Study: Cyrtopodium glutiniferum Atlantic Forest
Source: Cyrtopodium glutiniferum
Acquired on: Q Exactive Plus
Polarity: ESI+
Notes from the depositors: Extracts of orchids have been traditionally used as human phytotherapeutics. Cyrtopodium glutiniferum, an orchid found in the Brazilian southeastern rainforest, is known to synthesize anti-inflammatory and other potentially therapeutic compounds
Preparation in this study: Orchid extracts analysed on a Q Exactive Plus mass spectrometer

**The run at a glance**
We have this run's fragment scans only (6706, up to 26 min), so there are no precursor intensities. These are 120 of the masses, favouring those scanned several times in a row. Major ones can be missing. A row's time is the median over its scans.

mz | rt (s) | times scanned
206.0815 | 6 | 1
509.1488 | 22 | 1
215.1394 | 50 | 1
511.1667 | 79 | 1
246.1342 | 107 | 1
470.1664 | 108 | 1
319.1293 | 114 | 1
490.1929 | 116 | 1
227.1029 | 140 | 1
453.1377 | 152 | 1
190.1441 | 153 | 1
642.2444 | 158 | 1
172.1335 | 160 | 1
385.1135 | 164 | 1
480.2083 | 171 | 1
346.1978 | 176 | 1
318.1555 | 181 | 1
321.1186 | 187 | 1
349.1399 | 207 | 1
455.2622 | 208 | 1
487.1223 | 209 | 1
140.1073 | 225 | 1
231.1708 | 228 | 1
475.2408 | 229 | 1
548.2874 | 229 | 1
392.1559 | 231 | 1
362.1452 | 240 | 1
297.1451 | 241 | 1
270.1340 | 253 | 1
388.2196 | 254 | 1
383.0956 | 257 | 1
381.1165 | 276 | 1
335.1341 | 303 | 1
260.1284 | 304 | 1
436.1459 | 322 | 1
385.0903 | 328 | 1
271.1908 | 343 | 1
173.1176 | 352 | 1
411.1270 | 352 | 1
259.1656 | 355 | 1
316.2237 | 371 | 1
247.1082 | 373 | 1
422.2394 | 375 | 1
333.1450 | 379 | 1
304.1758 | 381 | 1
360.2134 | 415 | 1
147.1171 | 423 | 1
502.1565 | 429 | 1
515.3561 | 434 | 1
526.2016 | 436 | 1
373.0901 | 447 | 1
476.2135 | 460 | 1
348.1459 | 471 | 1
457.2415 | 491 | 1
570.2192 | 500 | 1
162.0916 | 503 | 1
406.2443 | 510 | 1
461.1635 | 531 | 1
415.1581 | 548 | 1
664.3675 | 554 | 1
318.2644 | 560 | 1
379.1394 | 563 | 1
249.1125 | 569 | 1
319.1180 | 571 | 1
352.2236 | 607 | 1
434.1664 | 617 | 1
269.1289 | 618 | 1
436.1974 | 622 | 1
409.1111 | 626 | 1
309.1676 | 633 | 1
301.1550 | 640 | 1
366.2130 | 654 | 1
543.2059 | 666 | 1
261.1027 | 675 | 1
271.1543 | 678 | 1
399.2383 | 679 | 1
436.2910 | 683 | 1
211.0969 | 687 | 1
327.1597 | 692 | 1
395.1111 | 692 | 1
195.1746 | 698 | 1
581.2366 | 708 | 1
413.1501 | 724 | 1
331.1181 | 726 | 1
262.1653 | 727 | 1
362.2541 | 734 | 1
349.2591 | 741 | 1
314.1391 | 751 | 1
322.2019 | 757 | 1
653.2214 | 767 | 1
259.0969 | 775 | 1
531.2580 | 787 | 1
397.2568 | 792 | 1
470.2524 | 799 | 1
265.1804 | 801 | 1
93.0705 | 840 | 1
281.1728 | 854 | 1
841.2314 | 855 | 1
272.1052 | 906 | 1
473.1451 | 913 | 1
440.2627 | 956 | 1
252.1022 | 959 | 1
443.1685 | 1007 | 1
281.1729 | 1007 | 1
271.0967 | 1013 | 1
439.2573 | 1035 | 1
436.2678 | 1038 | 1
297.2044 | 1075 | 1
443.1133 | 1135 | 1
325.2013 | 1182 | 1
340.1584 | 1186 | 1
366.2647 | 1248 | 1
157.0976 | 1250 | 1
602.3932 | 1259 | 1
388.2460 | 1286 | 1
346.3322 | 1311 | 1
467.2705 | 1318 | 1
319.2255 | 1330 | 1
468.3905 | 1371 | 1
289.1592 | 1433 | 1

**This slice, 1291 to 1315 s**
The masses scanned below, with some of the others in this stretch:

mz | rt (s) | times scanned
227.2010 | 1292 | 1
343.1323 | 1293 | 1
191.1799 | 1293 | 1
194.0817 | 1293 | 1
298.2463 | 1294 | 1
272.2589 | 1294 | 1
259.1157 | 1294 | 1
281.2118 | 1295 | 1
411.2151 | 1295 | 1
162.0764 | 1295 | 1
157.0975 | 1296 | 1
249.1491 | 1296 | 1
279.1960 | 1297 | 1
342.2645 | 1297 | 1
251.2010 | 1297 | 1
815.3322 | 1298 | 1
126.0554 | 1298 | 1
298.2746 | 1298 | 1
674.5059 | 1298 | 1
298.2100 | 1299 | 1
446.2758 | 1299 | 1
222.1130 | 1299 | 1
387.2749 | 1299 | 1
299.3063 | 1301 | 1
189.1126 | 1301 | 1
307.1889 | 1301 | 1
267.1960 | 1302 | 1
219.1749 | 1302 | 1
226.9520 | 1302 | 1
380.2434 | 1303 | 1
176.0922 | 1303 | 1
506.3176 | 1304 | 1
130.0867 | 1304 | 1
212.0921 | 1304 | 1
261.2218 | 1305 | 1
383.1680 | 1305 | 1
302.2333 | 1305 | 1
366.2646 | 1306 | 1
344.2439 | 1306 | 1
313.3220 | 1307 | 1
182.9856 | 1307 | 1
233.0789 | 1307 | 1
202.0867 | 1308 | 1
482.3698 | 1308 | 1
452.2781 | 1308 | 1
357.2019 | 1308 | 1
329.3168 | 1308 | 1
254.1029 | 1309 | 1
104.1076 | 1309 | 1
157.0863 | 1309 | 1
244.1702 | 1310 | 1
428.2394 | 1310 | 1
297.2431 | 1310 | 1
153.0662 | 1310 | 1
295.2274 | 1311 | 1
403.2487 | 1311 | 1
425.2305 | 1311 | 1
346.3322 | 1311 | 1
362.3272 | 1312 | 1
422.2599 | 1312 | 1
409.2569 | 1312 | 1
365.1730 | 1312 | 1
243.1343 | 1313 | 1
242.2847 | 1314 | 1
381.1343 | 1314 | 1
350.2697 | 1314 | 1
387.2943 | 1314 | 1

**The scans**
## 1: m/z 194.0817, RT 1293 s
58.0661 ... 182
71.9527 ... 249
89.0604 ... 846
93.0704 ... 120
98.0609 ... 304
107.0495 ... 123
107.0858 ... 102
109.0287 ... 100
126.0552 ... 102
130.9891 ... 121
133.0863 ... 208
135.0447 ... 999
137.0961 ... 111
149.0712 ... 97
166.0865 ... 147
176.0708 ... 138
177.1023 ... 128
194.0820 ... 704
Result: Ion formula probably C10H12NO3+. The call may need more than this one scan.
Peaks:
  194.0820 C10H12NO3+ (precursor)
  176.0708 C10H10NO2+ loss of H2O
  166.0865 C9H12NO2+ loss of CO
  135.0447 C8H7O2+ loss of C2H5NO
  126.0552 C6H8NO2+ loss of C4H4O
  109.0287 C6H5O2+ loss of C4H7NO
  107.0858 C8H11+ loss of C2HNO3
  107.0495 C7H7O+ loss of C3H5NO2
  98.0609 C5H8NO+ loss of C5H4O2
  93.0704 C7H9+
  89.0604 C4H9O2+
  58.0661 C3H8N+

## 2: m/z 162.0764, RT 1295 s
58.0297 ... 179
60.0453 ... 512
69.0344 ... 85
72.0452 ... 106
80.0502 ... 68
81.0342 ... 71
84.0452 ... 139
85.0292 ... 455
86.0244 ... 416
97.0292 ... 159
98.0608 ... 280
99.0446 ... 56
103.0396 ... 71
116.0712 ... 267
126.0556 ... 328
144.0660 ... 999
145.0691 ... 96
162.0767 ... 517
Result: Composition C6H12NO4+; not identified further.
Structure candidates, most likely first:
  2-amino-3,4,5,6-tetrahydroxyhexanal, NC(C=O)C(O)C(O)C(O)CO as [M+H-H2O]+, p=11%
  Glucosamine, NC1C(O)OC(CO)C(O)C1O as [M+H-H2O]+, p=5%
  3-amino-2,3-dideoxy-scyllo-inosose, NC1CC(=O)C(O)C(O)C1O as [M+H]+, p=3%
  something else, p=81%
Peaks:
  162.0767 C6H12NO4+ (precursor)
  144.0660 C6H10NO3+ loss of H2O
  126.0556 C6H8NO2+ loss of 2 H2O
  116.0712 C5H10NO2+ loss of CH2O2
  103.0396 C4H7O3+ loss of C2H5NO
  99.0446 C5H7O2+ loss of CH5NO2
  98.0608 C5H8NO+ loss of CH2O2 + H2O
  97.0292 C5H5O2+
  86.0244 C3H4NO2+ loss of C3H8O2
  85.0292 C4H5O2+ loss of C2H7NO2
  84.0452 C4H6NO+ loss of C2H6O3
  81.0342 C5H5O+
  80.0502 C5H6N+
  72.0452 C3H6NO+ loss of C3H6O3
  69.0344 C4H5O+ loss of C2H7NO3
  60.0453 C2H6NO+
  58.0297 C2H4NO+

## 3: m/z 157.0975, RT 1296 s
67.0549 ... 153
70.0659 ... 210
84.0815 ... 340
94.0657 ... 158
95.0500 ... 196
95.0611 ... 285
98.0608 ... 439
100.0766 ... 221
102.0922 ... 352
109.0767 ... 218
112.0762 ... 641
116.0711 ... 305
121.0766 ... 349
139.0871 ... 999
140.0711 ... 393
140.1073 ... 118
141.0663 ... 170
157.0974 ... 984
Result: Composition C7H13N2O2+; not identified further.
Peaks:
  157.0974 C7H13N2O2+ (precursor)
  141.0663 C6H9N2O2+ loss of CH4
  140.0711 C7H10NO2+ loss of NH3
  139.0871 C7H11N2O+ loss of H2O
  121.0766 C7H9N2+ loss of 2 H2O
  116.0711 C5H10NO2+ loss of C2H3N
  112.0762 C6H10NO+ loss of CH3NO
  109.0767 C6H9N2+ loss of CH4O2
  102.0922 C5H12NO+ loss of C2HNO
  100.0766 C5H10NO+ loss of C2H3NO
  98.0608 C5H8NO+ loss of C2H5NO
  95.0611 C5H7N2+ loss of C2H6O2
  95.0500 C6H7O+ loss of CH6N2O
  94.0657 C6H8N+ loss of CH5NO2
  84.0815 C5H10N+ loss of C2H3NO2
  70.0659 C4H8N+ loss of C3H5NO2
  67.0549 C5H7+ loss of C2H6N2O2

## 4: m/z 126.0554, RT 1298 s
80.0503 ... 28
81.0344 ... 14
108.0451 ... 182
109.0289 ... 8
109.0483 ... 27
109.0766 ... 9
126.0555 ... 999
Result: Composition C6H8NO2+; not identified further.
Peaks:
  126.0555 C6H8NO2+ (precursor)
  109.0289 C6H5O2+ loss of NH3
  108.0451 C6H6NO+ loss of H2O
  81.0344 C5H5O+ loss of CH3NO
  80.0503 C5H6N+ loss of CH2O2

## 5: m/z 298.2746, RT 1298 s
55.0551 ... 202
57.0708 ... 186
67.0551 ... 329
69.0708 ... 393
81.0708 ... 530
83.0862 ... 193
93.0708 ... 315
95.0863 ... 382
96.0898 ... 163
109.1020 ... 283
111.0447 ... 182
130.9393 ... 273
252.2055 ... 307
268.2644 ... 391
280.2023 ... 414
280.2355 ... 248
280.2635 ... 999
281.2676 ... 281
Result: Composition C18H36NO2+; not identified further.
Peaks:
  268.2644 C17H34NO+ loss of CH2O
  111.0447 C6H7O2+
  109.1020 C8H13+
  95.0863 C7H11+
  93.0708 C7H9+
  83.0862 C6H11+
  81.0708 C6H9+
  69.0708 C5H9+
  67.0551 C5H7+
  57.0708 C4H9+
  55.0551 C4H7+

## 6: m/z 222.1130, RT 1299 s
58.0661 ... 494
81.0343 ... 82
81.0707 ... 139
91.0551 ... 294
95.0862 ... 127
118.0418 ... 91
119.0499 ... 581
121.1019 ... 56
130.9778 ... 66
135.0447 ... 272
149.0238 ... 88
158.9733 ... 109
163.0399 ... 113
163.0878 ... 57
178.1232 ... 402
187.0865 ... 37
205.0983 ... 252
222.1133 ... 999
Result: Composition C12H16NO3+; not identified further.
Peaks:
  222.1133 C12H16NO3+ (precursor)
  178.1232 C11H16NO+ loss of CO2
  163.0399 C9H7O3+ loss of C3H9N
  149.0238 C8H5O3+ loss of C4H11N
  135.0447 C8H7O2+ loss of C4H9NO
  121.1019 C9H13+
  119.0499 C8H7O+
  118.0418 C8H6O+•
  95.0862 C7H11+
  91.0551 C7H7+
  81.0707 C6H9+
  81.0343 C5H5O+
  58.0661 C3H8N+

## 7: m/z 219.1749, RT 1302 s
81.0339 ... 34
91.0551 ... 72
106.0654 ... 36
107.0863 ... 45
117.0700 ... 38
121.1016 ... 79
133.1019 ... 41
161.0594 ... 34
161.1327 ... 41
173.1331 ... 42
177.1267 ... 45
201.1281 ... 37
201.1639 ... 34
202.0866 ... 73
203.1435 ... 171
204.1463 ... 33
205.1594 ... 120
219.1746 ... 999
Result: Composition C15H23O+; not identified further.
Structure candidates for C15H24O2 [M+H-H2O]+, most likely first:
  3,5-Di-tert-butyl-4-hydroxybenzyl alcohol, CC(C)(C)c1cc(CO)cc(C(C)(C)C)c1O, p=7%
  2,6-di-tert-butyl-4-methoxyphenol, COc1cc(C(C)(C)C)c(O)c(C(C)(C)C)c1, p=4%
  something else, p=89%
Peaks:
  219.1746 C15H23O+ (precursor)
  205.1594 C14H21O+ loss of CH2
  203.1435 C14H19O+ loss of CH4
  201.1639 C15H21+ loss of H2O
  173.1331 C13H17+ loss of C2H6O
  161.1327 C12H17+ loss of C3H6O
  133.1019 C10H13+ loss of C5H10O
  121.1016 C9H13+ loss of C6H10O
  117.0700 C9H9+
  107.0863 C8H11+
  91.0551 C7H7+
  81.0339 C5H5O+

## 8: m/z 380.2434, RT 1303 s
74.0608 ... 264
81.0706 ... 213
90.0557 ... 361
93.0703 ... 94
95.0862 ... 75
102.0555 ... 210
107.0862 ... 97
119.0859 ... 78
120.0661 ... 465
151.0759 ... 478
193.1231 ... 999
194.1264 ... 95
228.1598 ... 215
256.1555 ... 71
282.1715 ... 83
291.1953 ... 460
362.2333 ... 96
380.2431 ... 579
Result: Composition C21H34NO5+; not identified further.
Peaks:
  380.2431 C21H34NO5+ (precursor)
  282.1715 C15H24NO4+ loss of C6H10O
  256.1555 C13H22NO4+
  228.1598 C12H22NO3+
  193.1231 C12H17O2+
  151.0759 C9H11O2+
  120.0661 C4H10NO3+
  119.0859 C9H11+
  107.0862 C8H11+
  102.0555 C4H8NO2+
  95.0862 C7H11+
  93.0703 C7H9+
  90.0557 C3H8NO2+
  81.0706 C6H9+
  74.0608 C3H8NO+

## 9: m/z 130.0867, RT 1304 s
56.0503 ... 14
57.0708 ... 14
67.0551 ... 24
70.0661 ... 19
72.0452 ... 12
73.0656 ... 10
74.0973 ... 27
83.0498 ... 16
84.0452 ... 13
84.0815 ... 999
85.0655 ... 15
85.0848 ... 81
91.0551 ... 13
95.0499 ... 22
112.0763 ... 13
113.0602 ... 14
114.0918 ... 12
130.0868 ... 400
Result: C6H12NO2+; most likely C6H11NO2 as [M+H]+. No structure assigned.
Structure candidates for C6H11NO2 [M+H]+, most likely first:
  Pipecolic acid, O=C(O)C1CCCCN1, p=30%
  something else, p=70%
Peaks:
  130.0868 C6H12NO2+ (precursor)
  84.0815 C5H10N+ loss of CH2O2

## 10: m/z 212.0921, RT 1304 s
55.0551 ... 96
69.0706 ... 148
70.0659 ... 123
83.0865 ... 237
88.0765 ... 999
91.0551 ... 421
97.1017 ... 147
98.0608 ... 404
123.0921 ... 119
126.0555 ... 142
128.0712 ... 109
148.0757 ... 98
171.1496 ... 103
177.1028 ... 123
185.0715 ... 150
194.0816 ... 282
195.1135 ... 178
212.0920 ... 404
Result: Composition C10H14NO4+; not identified further.
Peaks:
  212.0920 C10H14NO4+ (precursor)
  194.0816 C10H12NO3+ loss of H2O
  148.0757 C9H10NO+ loss of CH2O2 + H2O
  128.0712 C6H10NO2+ loss of C4H4O2
  126.0555 C6H8NO2+ loss of C4H6O2
  98.0608 C5H8NO+
  97.1017 C7H13+
  91.0551 C7H7+
  88.0765 C4H10NO+
  83.0865 C6H11+
  70.0659 C4H8N+
  69.0706 C5H9+
  55.0551 C4H7+

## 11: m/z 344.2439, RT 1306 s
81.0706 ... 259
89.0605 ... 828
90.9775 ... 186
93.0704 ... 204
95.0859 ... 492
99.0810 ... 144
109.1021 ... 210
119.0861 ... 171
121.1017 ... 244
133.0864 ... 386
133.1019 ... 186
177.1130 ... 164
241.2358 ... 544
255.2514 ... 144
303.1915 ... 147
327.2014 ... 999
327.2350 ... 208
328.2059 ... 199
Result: C18H34NO5+; most likely C18H30O5 as [M+NH4]+. No structure assigned.
Peaks:
  133.1019 C10H13+
  121.1017 C9H13+
  119.0861 C9H11+
  109.1021 C8H13+
  99.0810 C6H11O+
  95.0859 C7H11+
  93.0704 C7H9+
  81.0706 C6H9+

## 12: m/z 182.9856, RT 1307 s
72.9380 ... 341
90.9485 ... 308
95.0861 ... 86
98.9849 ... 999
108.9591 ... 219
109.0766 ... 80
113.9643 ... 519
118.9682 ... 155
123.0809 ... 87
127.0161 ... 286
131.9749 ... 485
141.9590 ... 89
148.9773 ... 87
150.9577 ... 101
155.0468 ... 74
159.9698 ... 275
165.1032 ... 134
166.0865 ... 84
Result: Reads as inorganic or metal-containing ion.

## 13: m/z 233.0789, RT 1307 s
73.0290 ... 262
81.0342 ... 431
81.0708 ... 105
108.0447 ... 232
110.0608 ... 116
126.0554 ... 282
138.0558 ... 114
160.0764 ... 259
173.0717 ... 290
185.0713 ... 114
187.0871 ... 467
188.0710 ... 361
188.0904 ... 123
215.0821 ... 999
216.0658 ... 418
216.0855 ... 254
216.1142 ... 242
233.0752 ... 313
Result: Ion formula probably C11H14NaO4+. A better scan would help confirm this. Much of the strong signal is not assigned to this ion.

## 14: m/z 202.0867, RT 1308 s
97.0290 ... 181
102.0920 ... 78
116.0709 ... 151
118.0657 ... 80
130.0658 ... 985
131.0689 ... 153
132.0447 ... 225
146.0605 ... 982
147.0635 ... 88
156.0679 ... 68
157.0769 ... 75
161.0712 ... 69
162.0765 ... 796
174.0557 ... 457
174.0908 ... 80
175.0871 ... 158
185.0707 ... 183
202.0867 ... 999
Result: Ion formula probably C12H12NO2+. The call may need more than this one scan.
Peaks:
  202.0867 C12H12NO2+ (precursor)
  174.0557 C10H8NO2+ loss of C2H4
  146.0605 C9H8NO+ loss of C3H4O
  132.0447 C8H6NO+ loss of C4H6O
  130.0658 C9H8N+ loss of C3H4O2
  118.0657 C8H8N+ loss of C4H4O2
  97.0290 C5H5O2+

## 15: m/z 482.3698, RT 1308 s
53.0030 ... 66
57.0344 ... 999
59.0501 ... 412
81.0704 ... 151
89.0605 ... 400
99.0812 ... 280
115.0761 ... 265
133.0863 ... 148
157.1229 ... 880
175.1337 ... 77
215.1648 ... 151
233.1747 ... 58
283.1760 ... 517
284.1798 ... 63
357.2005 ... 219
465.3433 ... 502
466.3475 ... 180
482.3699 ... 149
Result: C24H52NO8+; most likely C24H48O8 as [M+NH4]+. No structure assigned.
Peaks:
  482.3699 C24H52NO8+ (precursor)
  465.3433 C24H49O8+ loss of NH3
  283.1760 C12H27O7+
  215.1648 C12H23O3+
  175.1337 C9H19O3+
  157.1229 C9H17O2+
  133.0863 C6H13O3+
  115.0761 C6H11O2+
  99.0812 C6H11O+
  89.0605 C4H9O2+
  81.0704 C6H9+
  59.0501 C3H7O+
  57.0344 C3H5O+
  53.0030 C3HO+

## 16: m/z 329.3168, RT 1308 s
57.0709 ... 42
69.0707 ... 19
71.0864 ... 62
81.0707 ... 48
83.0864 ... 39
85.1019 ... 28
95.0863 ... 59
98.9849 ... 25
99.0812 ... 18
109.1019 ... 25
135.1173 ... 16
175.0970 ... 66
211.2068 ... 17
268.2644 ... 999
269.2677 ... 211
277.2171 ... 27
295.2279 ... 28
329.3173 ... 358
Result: [M+H]+ of C19H40N2O2; probably N,N-dimethyl-3-(tetradecanoylamino)propan-1-amine oxide, CCCCCCCCCCCCCC(=O)NCCC[N+](C)(C)[O-] or a near isomer.
Peaks:
  329.3173 C19H41N2O2+ (precursor)
  268.2644 C17H34NO+ loss of C2H7NO
  95.0863 C7H11+
  81.0707 C6H9+
  71.0864 C5H11+
  57.0709 C4H9+

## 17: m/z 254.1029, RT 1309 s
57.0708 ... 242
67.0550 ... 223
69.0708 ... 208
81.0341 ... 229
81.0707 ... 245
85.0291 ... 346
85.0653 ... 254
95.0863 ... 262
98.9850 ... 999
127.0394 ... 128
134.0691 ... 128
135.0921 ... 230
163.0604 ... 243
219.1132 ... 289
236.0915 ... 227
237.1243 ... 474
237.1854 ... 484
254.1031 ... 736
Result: Low-mass fragments fit 135.0921 C8H11N2+, 127.0394 C6H7O3+, 95.0863 C7H11+, 85.0653 C5H9O+, 85.0291 C4H5O2+, 81.0707 C6H9+, 81.0341 C5H5O+, 67.0550 C5H7+.

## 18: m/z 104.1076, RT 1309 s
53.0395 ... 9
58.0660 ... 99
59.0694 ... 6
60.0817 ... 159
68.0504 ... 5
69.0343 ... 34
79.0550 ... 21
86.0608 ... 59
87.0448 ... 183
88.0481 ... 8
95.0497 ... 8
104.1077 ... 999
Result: Composition C5H14NO+; not identified further.

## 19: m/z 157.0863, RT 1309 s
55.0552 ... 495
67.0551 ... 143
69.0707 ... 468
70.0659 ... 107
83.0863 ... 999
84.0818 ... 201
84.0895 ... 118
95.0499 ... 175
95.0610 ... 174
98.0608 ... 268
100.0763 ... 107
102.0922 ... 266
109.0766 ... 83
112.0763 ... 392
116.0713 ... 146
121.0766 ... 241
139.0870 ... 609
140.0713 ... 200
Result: Losses from the precursor: C2H2O3 to 83.0863. Low-mass fragments fit 116.0713 C5H10NO2+, 112.0763 C6H10NO+, 109.0766 C6H9N2+, 100.0763 C5H10NO+, 98.0608 C5H8NO+, 95.0610 C5H7N2+, 95.0499 C6H7O+, 83.0863 C6H11+, 69.0707 C5H9+.

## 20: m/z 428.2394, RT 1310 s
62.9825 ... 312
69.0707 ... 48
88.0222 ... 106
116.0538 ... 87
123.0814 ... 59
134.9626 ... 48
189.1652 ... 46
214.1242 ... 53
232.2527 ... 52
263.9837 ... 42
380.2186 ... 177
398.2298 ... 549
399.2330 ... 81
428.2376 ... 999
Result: Losses from the precursor: CH2O to 398.2298. Low-mass fragments fit 123.0814 C8H11O+, 69.0707 C5H9+.

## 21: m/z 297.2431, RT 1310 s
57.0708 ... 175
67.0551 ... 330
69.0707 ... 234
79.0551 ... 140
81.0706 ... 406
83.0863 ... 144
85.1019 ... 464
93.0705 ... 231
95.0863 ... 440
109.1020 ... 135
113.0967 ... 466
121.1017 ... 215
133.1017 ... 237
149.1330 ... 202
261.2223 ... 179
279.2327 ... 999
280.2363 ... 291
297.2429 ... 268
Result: Composition C18H33O3+; not identified further.
Peaks:
  297.2429 C18H33O3+ (precursor)
  279.2327 C18H31O2+ loss of H2O
  261.2223 C18H29O+ loss of 2 H2O
  149.1330 C11H17+
  133.1017 C10H13+
  121.1017 C9H13+
  113.0967 C7H13O+
  109.1020 C8H13+
  95.0863 C7H11+
  93.0705 C7H9+
  85.1019 C6H13+
  83.0863 C6H11+
  81.0706 C6H9+
  79.0551 C6H7+
  69.0707 C5H9+
  67.0551 C5H7+
  57.0708 C4H9+

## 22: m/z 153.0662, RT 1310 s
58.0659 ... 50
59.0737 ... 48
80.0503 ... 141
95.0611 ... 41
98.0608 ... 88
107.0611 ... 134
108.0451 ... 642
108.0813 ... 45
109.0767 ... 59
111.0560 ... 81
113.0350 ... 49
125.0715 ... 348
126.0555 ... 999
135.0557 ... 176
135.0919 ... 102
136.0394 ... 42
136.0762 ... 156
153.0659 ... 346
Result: Composition C7H9N2O2+; not identified further.
Peaks:
  153.0659 C7H9N2O2+ (precursor)
  136.0394 C7H6NO2+ loss of NH3
  135.0557 C7H7N2O+ loss of H2O
  126.0555 C6H8NO2+ loss of HCN
  125.0715 C6H9N2O+ loss of CO
  113.0350 C4H5N2O2+ loss of C3H4
  111.0560 C5H7N2O+ loss of C2H2O
  109.0767 C6H9N2+ loss of CO2
  108.0451 C6H6NO+ loss of CH3NO
  107.0611 C6H7N2+ loss of CH2O2
  98.0608 C5H8NO+ loss of C2HNO
  95.0611 C5H7N2+ loss of C2H2O2
  80.0503 C5H6N+ loss of C2H3NO2

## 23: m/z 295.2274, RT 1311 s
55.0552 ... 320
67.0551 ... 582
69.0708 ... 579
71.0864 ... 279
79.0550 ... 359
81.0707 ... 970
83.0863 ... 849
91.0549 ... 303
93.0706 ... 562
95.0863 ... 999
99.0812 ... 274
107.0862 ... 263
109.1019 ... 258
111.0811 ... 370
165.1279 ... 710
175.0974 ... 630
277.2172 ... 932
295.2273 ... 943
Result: Composition C18H31O3+; not identified further.
Peaks:
  295.2273 C18H31O3+ (precursor)
  277.2172 C18H29O2+ loss of H2O
  165.1279 C11H17O+
  111.0811 C7H11O+
  109.1019 C8H13+
  107.0862 C8H11+
  99.0812 C6H11O+
  95.0863 C7H11+
  93.0706 C7H9+
  91.0549 C7H7+
  83.0863 C6H11+
  81.0707 C6H9+
  79.0550 C6H7+
  71.0864 C5H11+
  69.0708 C5H9+
  67.0551 C5H7+
  55.0552 C4H7+

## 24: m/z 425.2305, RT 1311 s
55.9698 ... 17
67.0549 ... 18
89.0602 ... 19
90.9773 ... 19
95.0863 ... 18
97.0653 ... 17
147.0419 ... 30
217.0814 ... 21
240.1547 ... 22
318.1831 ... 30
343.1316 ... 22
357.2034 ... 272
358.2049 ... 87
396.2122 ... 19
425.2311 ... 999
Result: Composition C24H34NaO5+; not identified further. Another ion of the same compound would help confirm this.

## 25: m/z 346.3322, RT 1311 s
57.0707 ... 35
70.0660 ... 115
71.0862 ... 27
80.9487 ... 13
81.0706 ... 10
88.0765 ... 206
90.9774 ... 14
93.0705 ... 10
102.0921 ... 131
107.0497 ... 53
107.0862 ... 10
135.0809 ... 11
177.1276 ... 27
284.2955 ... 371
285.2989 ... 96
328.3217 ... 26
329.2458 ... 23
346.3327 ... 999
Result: Tentatively 2-[2-(2-hydroxyethoxy)ethyl-tetradecylamino]ethanol, CCCCCCCCCCCCCCN(CCO)CCOCCO or a related isomer (C20H43NO3, [M+H]+).
Peaks:
  346.3327 C20H44NO3+ (precursor)
  284.2955 C18H38NO+ loss of C2H6O2
  102.0921 C5H12NO+
  88.0765 C4H10NO+
  71.0862 C5H11+
  70.0660 C4H8N+
  57.0707 C4H9+

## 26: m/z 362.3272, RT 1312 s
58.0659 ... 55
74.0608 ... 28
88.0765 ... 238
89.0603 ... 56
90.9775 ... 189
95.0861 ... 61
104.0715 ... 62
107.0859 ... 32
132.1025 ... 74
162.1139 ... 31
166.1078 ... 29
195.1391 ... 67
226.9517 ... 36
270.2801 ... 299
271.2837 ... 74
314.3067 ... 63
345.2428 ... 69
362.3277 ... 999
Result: Ion formula probably C20H44NO4+.
Peaks:
  362.3277 C20H44NO4+ (precursor)
  314.3067 C19H40NO2+ loss of CH4O2
  270.2801 C17H36NO+ loss of C3H8O3
  195.1391 C12H19O2+
  166.1078 C6H16NO4+
  162.1139 C7H16NO3+
  132.1025 C6H14NO2+
  107.0859 C8H11+
  104.0715 C4H10NO2+
  95.0861 C7H11+
  88.0765 C4H10NO+
  74.0608 C3H8NO+
  58.0659 C3H8N+

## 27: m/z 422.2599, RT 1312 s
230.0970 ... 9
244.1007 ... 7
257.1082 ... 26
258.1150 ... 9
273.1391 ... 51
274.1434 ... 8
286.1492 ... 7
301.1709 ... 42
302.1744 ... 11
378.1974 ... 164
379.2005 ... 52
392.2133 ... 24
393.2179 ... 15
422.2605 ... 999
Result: C29H32N3+; most likely C29H31N3 as [M+H]+. No structure assigned.
Structure candidates, most likely first:
  CCN=C1C=CC(=C(c2ccc(NCC)cc2)c2ccc(NCC)cc2)c2ccccc21 as [M+H]+, p=45%
  victoria blue R, CCNc1ccc(C(=C2C=CC(=[N+](C)C)C=C2)c2ccc(N(C)C)cc2)c2ccccc12 as [M+H]+, p=21%
  something else, p=34%
Peaks:
  422.2605 C29H32N3+ (precursor)
  392.2133 C27H26N3+ loss of C2H6
  378.1974 C26H24N3+ loss of C3H8
  301.1709 C21H21N2+
  257.1082 C18H13N2+
  230.0970 C17H12N+

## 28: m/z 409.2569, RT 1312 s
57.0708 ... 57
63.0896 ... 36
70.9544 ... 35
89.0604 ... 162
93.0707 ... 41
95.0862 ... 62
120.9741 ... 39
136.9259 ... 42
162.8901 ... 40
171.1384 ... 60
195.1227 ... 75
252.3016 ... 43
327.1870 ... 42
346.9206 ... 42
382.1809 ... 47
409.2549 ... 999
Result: Low-mass fragments fit 171.1384 C10H19O2+, 95.0862 C7H11+, 93.0707 C7H9+, 89.0604 C4H9O2+.

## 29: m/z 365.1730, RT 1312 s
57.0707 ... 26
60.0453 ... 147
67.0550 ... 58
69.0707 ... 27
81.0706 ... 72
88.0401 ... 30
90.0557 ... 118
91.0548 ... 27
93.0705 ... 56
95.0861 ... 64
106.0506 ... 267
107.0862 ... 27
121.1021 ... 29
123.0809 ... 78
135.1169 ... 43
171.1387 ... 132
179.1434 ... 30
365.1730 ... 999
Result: Low-mass fragments fit 171.1387 C10H19O2+, 123.0809 C8H11O+, 121.1021 C9H13+, 107.0862 C8H11+, 106.0506 C3H8NO3+, 95.0861 C7H11+, 93.0705 C7H9+, 91.0548 C7H7+, 90.0557 C3H8NO2+, 88.0401 C3H6NO2+, 81.0706 C6H9+, 69.0707 C5H9+, 67.0550 C5H7+.

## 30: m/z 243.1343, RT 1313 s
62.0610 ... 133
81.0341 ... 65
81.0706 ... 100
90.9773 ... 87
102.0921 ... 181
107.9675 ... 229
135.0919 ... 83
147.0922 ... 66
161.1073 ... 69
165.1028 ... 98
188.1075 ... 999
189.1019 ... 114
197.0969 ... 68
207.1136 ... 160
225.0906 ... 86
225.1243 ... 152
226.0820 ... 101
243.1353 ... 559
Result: Ion formula probably C11H19N2O4+.

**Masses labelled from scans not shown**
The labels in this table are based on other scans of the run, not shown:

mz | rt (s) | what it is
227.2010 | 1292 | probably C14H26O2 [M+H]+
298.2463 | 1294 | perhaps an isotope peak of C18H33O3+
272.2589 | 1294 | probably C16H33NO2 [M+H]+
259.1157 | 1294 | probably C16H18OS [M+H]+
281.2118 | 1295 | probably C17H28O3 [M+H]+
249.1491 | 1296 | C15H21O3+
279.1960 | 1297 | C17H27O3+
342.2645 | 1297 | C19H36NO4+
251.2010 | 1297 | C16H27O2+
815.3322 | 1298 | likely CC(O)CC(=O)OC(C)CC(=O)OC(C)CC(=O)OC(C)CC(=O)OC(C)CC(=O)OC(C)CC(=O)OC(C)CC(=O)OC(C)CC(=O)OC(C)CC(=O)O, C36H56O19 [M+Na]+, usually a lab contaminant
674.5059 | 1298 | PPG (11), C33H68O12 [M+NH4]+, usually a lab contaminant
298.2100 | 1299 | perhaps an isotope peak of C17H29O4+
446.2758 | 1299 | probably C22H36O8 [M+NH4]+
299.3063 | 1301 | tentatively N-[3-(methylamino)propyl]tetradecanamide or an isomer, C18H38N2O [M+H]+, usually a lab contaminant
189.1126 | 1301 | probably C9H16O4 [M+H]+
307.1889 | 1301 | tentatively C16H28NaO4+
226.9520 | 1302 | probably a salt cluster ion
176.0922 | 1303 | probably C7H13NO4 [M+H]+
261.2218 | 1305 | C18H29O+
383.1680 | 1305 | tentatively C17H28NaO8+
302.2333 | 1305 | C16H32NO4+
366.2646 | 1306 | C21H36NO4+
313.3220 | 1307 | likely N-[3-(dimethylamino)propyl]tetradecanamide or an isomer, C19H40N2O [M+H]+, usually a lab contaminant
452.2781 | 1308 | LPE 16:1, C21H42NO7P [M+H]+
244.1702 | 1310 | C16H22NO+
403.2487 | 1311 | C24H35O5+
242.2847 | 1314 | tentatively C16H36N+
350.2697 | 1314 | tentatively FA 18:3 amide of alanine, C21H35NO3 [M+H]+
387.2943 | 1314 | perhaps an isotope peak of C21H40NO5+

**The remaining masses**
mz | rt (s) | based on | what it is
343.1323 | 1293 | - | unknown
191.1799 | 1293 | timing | probably [M+H-2H2O]+ of the molecule that gives 227.2010 (C14H26O2)
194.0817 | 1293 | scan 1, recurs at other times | tentatively C10H12NO3+ (perhaps background, or a peak's tail)
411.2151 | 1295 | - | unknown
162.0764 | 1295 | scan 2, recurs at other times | C6H12NO4+ (perhaps background, or a peak's tail)
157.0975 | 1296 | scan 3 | C7H13N2O2+
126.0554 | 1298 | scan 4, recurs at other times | C6H8NO2+ (perhaps background, or a peak's tail)
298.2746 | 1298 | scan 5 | C18H36NO2+
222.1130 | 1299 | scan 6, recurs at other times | C12H16NO3+ (perhaps background, or a peak's tail)
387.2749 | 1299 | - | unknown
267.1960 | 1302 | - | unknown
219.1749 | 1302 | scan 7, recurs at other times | C15H23O+ (perhaps background, or a peak's tail)
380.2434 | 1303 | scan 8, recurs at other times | C21H34NO5+ (perhaps background, or a peak's tail)
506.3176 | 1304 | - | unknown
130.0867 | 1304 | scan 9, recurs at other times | probably C6H11NO2 [M+H]+ (perhaps background, or a peak's tail)
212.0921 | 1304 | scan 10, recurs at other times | C10H14NO4+ (perhaps background, or a peak's tail)
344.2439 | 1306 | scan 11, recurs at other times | probably C18H30O5 [M+NH4]+ (perhaps background, or a peak's tail)
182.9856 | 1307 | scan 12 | probably an inorganic or metal-containing ion
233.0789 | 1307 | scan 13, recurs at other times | tentatively C11H14NaO4+ (the spectrum may be mixed) (perhaps background, or a peak's tail)
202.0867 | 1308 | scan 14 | tentatively C12H12NO2+
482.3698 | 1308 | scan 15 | probably C24H48O8 [M+NH4]+
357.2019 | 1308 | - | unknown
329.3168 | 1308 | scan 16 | likely N,N-dimethyl-3-(tetradecanoylamino)propan-1-amine oxide or an isomer, C19H40N2O2 [M+H]+, usually a lab contaminant
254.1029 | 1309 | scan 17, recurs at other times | unknown (perhaps background, or a peak's tail)
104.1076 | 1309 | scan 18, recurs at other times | probably C5H14NO+ (perhaps background, or a peak's tail)
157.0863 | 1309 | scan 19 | unknown
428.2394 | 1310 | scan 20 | unknown
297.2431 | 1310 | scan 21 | C18H33O3+
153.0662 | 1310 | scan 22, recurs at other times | C7H9N2O2+ (perhaps background, or a peak's tail)
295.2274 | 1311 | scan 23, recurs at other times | C18H31O3+ (perhaps background, or a peak's tail)
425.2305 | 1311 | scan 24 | probably C24H34NaO5+
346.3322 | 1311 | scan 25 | tentatively 2-[2-(2-hydroxyethoxy)ethyl-tetradecylamino]ethanol or an isomer, C20H43NO3 [M+H]+, usually a lab contaminant
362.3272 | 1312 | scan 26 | tentatively C20H44NO4+
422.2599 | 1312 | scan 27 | probably C29H31N3 [M+H]+
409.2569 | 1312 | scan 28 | unknown
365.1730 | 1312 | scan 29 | unknown
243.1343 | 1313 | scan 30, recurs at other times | tentatively C11H19N2O4+ (perhaps background, or a peak's tail)
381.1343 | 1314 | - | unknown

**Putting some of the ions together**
- At 1292 s, 2 masses probably come from one molecule, C14H26O2: 227.2010 [M+H]+ and 191.1799 [M+H-2H2O]+.